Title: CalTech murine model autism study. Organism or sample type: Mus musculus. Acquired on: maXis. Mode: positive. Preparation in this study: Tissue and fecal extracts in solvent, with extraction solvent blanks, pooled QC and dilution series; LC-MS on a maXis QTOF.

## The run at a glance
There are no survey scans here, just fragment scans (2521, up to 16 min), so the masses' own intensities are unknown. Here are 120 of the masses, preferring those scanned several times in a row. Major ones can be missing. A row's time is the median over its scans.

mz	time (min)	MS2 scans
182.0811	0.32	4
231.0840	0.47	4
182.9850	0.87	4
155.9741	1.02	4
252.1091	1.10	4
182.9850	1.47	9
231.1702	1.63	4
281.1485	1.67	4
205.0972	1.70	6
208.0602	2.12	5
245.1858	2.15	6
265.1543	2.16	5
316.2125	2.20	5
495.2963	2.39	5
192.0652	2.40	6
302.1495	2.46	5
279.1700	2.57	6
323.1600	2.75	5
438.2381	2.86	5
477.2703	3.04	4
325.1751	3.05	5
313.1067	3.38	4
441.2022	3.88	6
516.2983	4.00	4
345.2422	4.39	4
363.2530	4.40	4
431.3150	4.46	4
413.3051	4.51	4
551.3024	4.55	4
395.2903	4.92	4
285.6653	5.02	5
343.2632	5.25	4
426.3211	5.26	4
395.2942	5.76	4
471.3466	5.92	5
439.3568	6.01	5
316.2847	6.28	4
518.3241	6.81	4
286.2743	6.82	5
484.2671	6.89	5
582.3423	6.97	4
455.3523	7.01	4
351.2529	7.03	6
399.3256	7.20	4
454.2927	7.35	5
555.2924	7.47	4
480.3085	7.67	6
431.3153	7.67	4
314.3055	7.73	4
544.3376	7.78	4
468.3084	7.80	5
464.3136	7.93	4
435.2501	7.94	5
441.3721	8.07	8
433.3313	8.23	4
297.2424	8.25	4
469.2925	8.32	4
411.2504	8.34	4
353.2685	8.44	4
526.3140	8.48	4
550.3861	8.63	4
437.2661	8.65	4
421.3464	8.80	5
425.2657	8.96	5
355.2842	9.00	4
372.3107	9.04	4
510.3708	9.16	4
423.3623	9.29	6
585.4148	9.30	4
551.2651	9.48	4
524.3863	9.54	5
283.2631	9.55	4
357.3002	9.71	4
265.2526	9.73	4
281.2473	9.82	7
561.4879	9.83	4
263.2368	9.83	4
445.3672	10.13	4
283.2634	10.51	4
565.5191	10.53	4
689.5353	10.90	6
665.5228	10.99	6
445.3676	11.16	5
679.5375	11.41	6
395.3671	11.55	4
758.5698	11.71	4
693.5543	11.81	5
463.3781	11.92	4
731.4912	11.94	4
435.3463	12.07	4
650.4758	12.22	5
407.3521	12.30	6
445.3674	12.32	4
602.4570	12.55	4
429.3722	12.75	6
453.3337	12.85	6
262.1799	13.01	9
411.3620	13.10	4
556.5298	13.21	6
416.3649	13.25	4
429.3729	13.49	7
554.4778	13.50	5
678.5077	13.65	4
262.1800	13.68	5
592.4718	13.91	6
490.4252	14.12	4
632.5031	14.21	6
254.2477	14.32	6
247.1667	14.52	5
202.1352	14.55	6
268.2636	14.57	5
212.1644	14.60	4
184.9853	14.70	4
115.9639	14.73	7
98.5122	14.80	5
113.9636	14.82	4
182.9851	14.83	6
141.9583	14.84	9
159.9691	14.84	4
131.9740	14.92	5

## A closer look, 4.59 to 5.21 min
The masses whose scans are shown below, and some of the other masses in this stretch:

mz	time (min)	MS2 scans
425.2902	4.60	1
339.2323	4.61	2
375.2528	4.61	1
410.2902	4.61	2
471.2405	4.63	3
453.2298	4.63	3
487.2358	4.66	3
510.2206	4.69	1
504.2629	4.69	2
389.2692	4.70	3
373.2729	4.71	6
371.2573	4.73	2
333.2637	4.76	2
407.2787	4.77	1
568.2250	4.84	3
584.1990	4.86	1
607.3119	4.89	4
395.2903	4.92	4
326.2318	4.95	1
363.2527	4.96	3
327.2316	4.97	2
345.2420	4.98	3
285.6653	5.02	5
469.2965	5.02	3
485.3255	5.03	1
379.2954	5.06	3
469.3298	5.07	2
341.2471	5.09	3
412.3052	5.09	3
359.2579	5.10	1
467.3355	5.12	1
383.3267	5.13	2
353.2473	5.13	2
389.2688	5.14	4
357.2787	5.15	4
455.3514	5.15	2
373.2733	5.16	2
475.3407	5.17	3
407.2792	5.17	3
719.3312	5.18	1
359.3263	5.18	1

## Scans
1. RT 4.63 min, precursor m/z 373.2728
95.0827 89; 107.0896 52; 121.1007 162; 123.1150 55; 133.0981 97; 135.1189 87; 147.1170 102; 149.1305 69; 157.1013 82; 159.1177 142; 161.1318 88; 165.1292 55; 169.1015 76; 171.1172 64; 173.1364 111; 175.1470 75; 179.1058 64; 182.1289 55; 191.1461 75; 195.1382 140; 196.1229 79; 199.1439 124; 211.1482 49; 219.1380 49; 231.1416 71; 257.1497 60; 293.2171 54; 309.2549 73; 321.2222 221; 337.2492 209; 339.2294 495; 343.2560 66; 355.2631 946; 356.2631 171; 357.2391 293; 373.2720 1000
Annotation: Composition C24H37O3+; not identified further.

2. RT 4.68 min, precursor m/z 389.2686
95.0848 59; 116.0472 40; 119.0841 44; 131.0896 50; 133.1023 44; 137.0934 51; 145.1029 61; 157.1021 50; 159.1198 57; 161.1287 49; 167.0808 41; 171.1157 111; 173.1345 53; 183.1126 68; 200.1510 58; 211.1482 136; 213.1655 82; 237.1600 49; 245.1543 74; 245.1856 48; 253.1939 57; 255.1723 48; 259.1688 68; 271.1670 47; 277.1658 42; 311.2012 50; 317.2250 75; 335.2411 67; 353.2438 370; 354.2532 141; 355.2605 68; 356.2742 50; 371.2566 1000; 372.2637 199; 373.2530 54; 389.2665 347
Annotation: Composition C24H37O4+; not identified further.
Annotated peaks: m/z 389.2665 precursor | m/z 371.2566 C24H35O3+ (loss of H2O) | m/z 317.2250 C24H29+ | m/z 311.2012 C21H27O2+ | m/z 259.1688 C17H23O2+ (loss of C7H14O2) | m/z 253.1939 C19H25+ (loss of C5H12O4) | m/z 211.1482 C16H19+ (loss of C8H18O4) | m/z 171.1157 C13H15+ | m/z 95.0848 C7H11+
Possible structures (probability): 3beta-Hydroxy-11-oxo-5beta-chol-8-en-24-oic Acid, CC(CCC(=O)O)C1CCC2C3=C(C(=O)CC21C)C1(C)CCC(O)CC1CC3 as [M+H]+ 4% | 3,12-Diketocholanic acid, CC(CCC(=O)O)C1CCC2C3CCC4CC(=O)CCC4(C)C3CC(=O)C12C as [M+H]+ 4% | 3beta,7alpha,12alpha-Trihydroxychol-5-en-24-oic Acid, CC(CCC(=O)O)C1CCC2C3C(O)C=C4CC(O)CCC4(C)C3CC(O)C12C as [M+H-H2O]+ 3% | not listed 89%

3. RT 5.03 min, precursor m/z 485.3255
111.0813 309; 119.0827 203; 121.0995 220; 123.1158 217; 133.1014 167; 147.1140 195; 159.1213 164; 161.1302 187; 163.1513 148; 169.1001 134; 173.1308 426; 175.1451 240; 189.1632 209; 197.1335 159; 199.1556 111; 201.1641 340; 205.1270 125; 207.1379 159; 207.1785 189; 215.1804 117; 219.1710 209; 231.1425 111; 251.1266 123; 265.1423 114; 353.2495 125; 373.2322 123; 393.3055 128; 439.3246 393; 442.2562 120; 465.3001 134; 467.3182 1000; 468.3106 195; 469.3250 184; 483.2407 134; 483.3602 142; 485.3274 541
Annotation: Composition C30H45O5+; not identified further. This scan alone may not settle the call.

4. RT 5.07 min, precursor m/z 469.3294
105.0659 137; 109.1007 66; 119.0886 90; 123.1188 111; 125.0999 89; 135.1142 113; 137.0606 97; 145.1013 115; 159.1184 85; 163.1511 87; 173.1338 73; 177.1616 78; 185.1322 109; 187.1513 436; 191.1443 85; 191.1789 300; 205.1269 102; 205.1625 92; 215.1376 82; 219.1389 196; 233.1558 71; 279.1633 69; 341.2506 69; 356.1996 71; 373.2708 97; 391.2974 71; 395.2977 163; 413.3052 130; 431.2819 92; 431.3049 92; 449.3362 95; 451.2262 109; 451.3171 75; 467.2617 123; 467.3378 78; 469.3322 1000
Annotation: Tentative composition C30H45O4+. This scan alone may not settle the call.

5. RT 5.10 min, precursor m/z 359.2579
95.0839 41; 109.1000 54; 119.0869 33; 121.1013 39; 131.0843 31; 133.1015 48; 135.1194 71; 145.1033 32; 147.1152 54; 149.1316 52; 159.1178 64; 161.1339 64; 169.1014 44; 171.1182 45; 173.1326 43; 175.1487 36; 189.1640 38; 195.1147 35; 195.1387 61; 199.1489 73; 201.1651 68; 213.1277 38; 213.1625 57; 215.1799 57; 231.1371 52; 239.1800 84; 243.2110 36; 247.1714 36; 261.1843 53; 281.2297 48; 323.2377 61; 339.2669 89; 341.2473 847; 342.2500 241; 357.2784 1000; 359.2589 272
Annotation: Composition C23H35O3+; not identified further. This scan alone may not settle the call.

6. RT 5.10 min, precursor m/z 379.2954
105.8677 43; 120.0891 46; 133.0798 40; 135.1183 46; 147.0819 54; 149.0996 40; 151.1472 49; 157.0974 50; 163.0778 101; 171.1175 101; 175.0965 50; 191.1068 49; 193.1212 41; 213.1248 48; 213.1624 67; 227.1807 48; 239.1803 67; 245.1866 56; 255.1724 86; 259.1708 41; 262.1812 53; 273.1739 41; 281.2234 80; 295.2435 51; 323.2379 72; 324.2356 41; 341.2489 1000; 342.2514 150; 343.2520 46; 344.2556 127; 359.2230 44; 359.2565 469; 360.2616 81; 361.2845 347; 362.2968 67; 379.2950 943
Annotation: Tentative composition C22H39N2O3+. This scan alone may not settle the call. Much of the strong signal is not assigned to this ion.

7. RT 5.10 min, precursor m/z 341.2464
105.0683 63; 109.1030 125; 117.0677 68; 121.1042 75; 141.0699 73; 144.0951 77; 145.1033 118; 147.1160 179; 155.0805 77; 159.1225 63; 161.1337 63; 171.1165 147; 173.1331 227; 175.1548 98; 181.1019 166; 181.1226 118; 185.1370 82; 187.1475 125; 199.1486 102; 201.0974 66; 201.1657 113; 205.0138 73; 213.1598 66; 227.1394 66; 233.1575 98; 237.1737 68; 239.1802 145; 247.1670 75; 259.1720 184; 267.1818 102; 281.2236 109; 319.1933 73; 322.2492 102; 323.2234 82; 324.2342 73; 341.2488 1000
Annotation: Composition C23H33O2+; not identified further. This scan alone may not settle the call.

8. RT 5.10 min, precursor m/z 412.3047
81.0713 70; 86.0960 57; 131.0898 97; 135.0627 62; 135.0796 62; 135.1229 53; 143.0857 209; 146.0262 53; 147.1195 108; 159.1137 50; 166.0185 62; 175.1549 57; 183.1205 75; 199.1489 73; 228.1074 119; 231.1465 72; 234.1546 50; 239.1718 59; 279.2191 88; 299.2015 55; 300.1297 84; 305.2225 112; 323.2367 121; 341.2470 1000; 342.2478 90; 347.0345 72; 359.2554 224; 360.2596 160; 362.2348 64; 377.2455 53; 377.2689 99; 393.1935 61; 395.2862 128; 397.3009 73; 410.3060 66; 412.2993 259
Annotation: Composition C23H42NO5+; not identified further.
Annotated peaks: m/z 377.2689 C23H37O4+ (loss of H2O + NH3) | m/z 341.2470 C23H33O2+ | m/z 323.2367 C23H31O+ | m/z 143.0857 C11H11+ | m/z 135.0796 C9H11O+
Possible structures for C23H38O5 [M+NH4]+ (probability): Norcholic acid, CC(CC(=O)O)C1CCC2C3C(O)CC4CC(O)CCC4(C)C3CC(O)C12C 16% | CC(CCC(=O)O)C1CCC2C3C(O)CC4CC(O)CCC4C3CC(O)C12C 7% | CC(CCC(=O)O)C1CCC2C1C(O)CC1C2C(O)CC2CC(O)CCC21C 6% | CC12CCC(O)CC1CC(O)C1C2CC(O)C2(C)C(CCCC(=O)O)CCC12 5% | CC(CCC(=O)O)C1C(O)CC2C1CCC1C2C(O)CC2CC(O)CCC21C 4% | not listed 62%

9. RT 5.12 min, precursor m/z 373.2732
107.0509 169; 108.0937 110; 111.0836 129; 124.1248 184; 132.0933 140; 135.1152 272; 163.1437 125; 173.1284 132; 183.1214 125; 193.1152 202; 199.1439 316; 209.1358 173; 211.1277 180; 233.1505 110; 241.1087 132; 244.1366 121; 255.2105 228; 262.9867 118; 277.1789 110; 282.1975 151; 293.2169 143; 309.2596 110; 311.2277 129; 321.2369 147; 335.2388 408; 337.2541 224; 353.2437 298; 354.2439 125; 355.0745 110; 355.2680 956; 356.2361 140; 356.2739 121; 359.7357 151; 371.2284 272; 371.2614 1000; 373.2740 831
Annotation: Tentative composition C24H37O3+.

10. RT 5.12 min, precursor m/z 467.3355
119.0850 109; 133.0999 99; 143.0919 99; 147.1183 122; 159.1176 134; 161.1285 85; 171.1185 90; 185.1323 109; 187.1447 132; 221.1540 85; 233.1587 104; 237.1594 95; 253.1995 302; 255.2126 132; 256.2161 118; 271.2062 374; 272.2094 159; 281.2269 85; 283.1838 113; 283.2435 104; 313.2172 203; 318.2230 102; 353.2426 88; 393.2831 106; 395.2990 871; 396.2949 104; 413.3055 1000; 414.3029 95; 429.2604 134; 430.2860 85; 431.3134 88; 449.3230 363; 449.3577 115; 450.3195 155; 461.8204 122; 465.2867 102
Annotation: C27H47O6+; most likely C27H46O6 as [M+H]+. No structure assigned. Much of the strong signal is not assigned to this ion.

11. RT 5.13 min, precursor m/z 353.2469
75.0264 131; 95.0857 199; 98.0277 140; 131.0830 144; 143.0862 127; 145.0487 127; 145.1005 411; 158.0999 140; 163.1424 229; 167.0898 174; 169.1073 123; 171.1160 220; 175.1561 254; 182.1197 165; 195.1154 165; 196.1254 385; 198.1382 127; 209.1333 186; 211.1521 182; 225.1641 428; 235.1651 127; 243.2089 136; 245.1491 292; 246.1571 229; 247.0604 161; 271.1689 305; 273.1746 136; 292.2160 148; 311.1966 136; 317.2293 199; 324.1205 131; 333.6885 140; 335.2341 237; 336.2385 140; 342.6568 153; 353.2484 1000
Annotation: Tentative composition C24H33O2+. Much of the strong signal is not assigned to this ion.

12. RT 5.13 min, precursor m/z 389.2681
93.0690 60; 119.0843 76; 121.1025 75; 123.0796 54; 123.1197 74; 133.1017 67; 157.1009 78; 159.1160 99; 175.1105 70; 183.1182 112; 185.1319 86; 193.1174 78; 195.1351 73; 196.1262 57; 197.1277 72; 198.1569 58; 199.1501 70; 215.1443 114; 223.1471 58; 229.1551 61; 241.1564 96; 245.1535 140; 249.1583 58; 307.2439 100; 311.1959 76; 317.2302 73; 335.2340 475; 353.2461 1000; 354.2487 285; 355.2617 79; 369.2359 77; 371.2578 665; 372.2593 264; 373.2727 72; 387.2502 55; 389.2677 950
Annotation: Composition C24H37O4+; not identified further. This scan alone may not settle the call.
Annotated peaks: m/z 389.2677 precursor | m/z 371.2578 C24H35O3+ (loss of H2O) | m/z 353.2461 C24H33O2+ (loss of 2 H2O) | m/z 245.1535 C16H21O2+ (loss of C8H16O2) | m/z 185.1319 C14H17+ | m/z 175.1105 C12H15O+ | m/z 159.1160 C12H15+ | m/z 157.1009 C12H13+ | m/z 133.1017 C10H13+ | m/z 123.0796 C8H11O+ | m/z 93.0690 C7H9+
Possible structures for C24H36O4 [M+H]+ (probability): 3,12-Diketocholanic acid, CC(CCC(=O)O)C1CCC2C3CCC4CC(=O)CCC4(C)C3CC(=O)C12C 9% | 3,11-Dioxo-5beta-cholan-24-oic Acid, CC(CCC(=O)O)C1CCC2C3CCC4CC(=O)CCC4(C)C3C(=O)CC12C 4% | not listed 87%

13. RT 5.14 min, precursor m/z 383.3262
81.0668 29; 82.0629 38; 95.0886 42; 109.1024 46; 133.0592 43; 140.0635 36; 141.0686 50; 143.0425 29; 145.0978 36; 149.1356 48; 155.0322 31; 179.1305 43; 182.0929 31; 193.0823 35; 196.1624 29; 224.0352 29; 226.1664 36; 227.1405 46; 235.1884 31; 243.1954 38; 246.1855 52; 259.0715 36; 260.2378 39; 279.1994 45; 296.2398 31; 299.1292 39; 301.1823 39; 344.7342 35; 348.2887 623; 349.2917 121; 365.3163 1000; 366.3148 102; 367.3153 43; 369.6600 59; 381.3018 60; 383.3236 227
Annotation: Tentative composition C22H43N2O3+. This scan alone may not settle the call.
Annotated peaks: m/z 383.3236 precursor | m/z 365.3163 C22H41N2O2+ (loss of H2O) | m/z 348.2887 C22H38NO2+ (loss of H2O + NH3)

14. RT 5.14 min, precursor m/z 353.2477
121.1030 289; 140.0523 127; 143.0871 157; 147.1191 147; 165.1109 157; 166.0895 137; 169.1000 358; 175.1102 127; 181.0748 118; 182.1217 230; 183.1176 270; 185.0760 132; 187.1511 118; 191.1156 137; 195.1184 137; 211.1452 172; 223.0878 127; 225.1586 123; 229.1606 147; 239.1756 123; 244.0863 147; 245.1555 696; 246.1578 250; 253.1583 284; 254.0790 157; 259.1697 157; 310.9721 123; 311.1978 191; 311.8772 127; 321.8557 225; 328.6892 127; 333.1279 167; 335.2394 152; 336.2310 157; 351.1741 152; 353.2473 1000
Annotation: Tentative composition C24H33O2+. Much of the strong signal is not assigned to this ion.

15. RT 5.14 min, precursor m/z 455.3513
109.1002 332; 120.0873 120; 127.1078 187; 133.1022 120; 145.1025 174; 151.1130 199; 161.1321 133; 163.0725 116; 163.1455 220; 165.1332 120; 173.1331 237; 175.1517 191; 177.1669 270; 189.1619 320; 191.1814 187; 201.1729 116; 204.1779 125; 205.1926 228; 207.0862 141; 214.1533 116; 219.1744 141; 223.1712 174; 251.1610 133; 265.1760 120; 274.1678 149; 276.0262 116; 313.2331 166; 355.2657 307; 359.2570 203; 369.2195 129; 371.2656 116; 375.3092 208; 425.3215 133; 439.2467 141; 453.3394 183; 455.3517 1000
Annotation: Composition C30H47O3+; not identified further. Much of the strong signal is not assigned to this ion.

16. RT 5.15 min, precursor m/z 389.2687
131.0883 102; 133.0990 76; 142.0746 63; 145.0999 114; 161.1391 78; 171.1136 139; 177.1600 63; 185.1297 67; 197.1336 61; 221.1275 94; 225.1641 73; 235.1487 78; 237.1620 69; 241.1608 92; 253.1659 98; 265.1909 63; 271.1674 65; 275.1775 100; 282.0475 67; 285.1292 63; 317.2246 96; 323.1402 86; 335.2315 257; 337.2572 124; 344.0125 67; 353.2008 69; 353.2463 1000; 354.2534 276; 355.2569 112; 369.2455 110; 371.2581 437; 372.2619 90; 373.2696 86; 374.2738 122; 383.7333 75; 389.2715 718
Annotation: Mass differences fit H2O to 371.2581, 2 H2O to 353.2463. Tentative formulas, best first: C24H37O4+ 0.85. Assuming C24H37O4+: peaks explained: 371.2581 C24H35O3+, 353.2463 C24H33O2+, 317.2246 C24H29+, 225.1641 C17H21+. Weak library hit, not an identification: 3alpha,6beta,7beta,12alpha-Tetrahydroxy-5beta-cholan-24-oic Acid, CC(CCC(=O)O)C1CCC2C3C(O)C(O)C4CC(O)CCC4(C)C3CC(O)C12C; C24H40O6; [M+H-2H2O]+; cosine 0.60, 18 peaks.

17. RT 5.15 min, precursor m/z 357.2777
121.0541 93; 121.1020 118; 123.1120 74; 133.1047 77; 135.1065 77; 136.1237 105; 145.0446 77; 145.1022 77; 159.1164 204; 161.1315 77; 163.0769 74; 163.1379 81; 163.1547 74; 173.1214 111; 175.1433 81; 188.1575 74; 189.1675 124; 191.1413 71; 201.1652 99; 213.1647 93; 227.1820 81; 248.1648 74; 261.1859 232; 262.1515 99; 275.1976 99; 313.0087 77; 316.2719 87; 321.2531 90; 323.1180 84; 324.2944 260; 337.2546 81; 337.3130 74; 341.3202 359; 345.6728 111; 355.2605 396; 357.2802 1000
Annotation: Composition C24H37O2+; not identified further. This scan alone may not settle the call.

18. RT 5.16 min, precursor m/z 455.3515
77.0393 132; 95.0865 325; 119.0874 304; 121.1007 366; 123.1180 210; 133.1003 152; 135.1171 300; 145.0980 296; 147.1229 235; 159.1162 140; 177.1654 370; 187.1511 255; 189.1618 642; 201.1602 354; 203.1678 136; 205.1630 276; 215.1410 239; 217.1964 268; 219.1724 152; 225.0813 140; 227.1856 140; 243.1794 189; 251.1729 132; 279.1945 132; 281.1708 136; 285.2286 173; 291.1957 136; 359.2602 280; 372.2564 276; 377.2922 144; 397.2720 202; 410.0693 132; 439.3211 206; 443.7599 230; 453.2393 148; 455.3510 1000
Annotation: Composition C30H47O3+; not identified further.

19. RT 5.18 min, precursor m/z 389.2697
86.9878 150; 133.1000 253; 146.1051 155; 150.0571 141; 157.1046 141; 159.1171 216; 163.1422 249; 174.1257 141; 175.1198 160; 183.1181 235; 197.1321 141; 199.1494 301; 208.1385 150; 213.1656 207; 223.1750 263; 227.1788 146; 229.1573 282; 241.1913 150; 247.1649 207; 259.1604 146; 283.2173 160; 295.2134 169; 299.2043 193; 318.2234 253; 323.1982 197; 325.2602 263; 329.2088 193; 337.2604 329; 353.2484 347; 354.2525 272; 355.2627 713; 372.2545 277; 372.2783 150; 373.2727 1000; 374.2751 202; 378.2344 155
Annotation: Tentative composition C24H37O4+. This scan alone may not settle the call. Much of the strong signal is not assigned to this ion.

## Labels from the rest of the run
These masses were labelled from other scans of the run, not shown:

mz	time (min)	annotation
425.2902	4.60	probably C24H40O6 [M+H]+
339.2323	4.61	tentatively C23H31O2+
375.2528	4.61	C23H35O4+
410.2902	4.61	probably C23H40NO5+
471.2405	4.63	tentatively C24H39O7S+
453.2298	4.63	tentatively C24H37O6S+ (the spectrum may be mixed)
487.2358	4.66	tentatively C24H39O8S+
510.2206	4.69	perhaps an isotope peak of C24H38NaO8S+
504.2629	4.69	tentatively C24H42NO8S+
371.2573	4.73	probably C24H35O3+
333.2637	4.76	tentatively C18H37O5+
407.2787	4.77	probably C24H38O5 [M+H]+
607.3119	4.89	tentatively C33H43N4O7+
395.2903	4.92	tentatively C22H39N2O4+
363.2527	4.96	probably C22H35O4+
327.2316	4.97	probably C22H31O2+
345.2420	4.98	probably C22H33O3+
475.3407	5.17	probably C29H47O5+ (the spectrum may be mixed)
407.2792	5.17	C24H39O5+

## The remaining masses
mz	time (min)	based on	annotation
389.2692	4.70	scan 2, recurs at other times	C24H37O4+ (perhaps background, or a peak's tail)
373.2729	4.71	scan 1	probably C24H37O3+
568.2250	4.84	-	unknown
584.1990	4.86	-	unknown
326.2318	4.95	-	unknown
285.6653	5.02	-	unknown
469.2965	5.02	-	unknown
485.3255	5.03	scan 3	probably C30H45O5+
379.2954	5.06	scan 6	tentatively C22H39N2O3+ (the spectrum may be mixed)
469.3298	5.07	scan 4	tentatively C30H45O4+
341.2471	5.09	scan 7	probably C23H33O2+
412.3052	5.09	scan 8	C23H42NO5+
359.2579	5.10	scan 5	probably C23H35O3+
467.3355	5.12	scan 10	probably C27H46O6 [M+H]+ (the spectrum may be mixed)
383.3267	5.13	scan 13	tentatively C22H43N2O3+
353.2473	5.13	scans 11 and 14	tentatively C24H33O2+ (the spectrum may be mixed)
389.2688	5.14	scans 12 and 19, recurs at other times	probably C24H37O4+ (perhaps background, or a peak's tail)
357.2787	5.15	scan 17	probably C24H37O2+
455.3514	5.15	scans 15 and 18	probably C30H47O3+ (the spectrum may be mixed)
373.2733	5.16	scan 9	tentatively C24H37O3+
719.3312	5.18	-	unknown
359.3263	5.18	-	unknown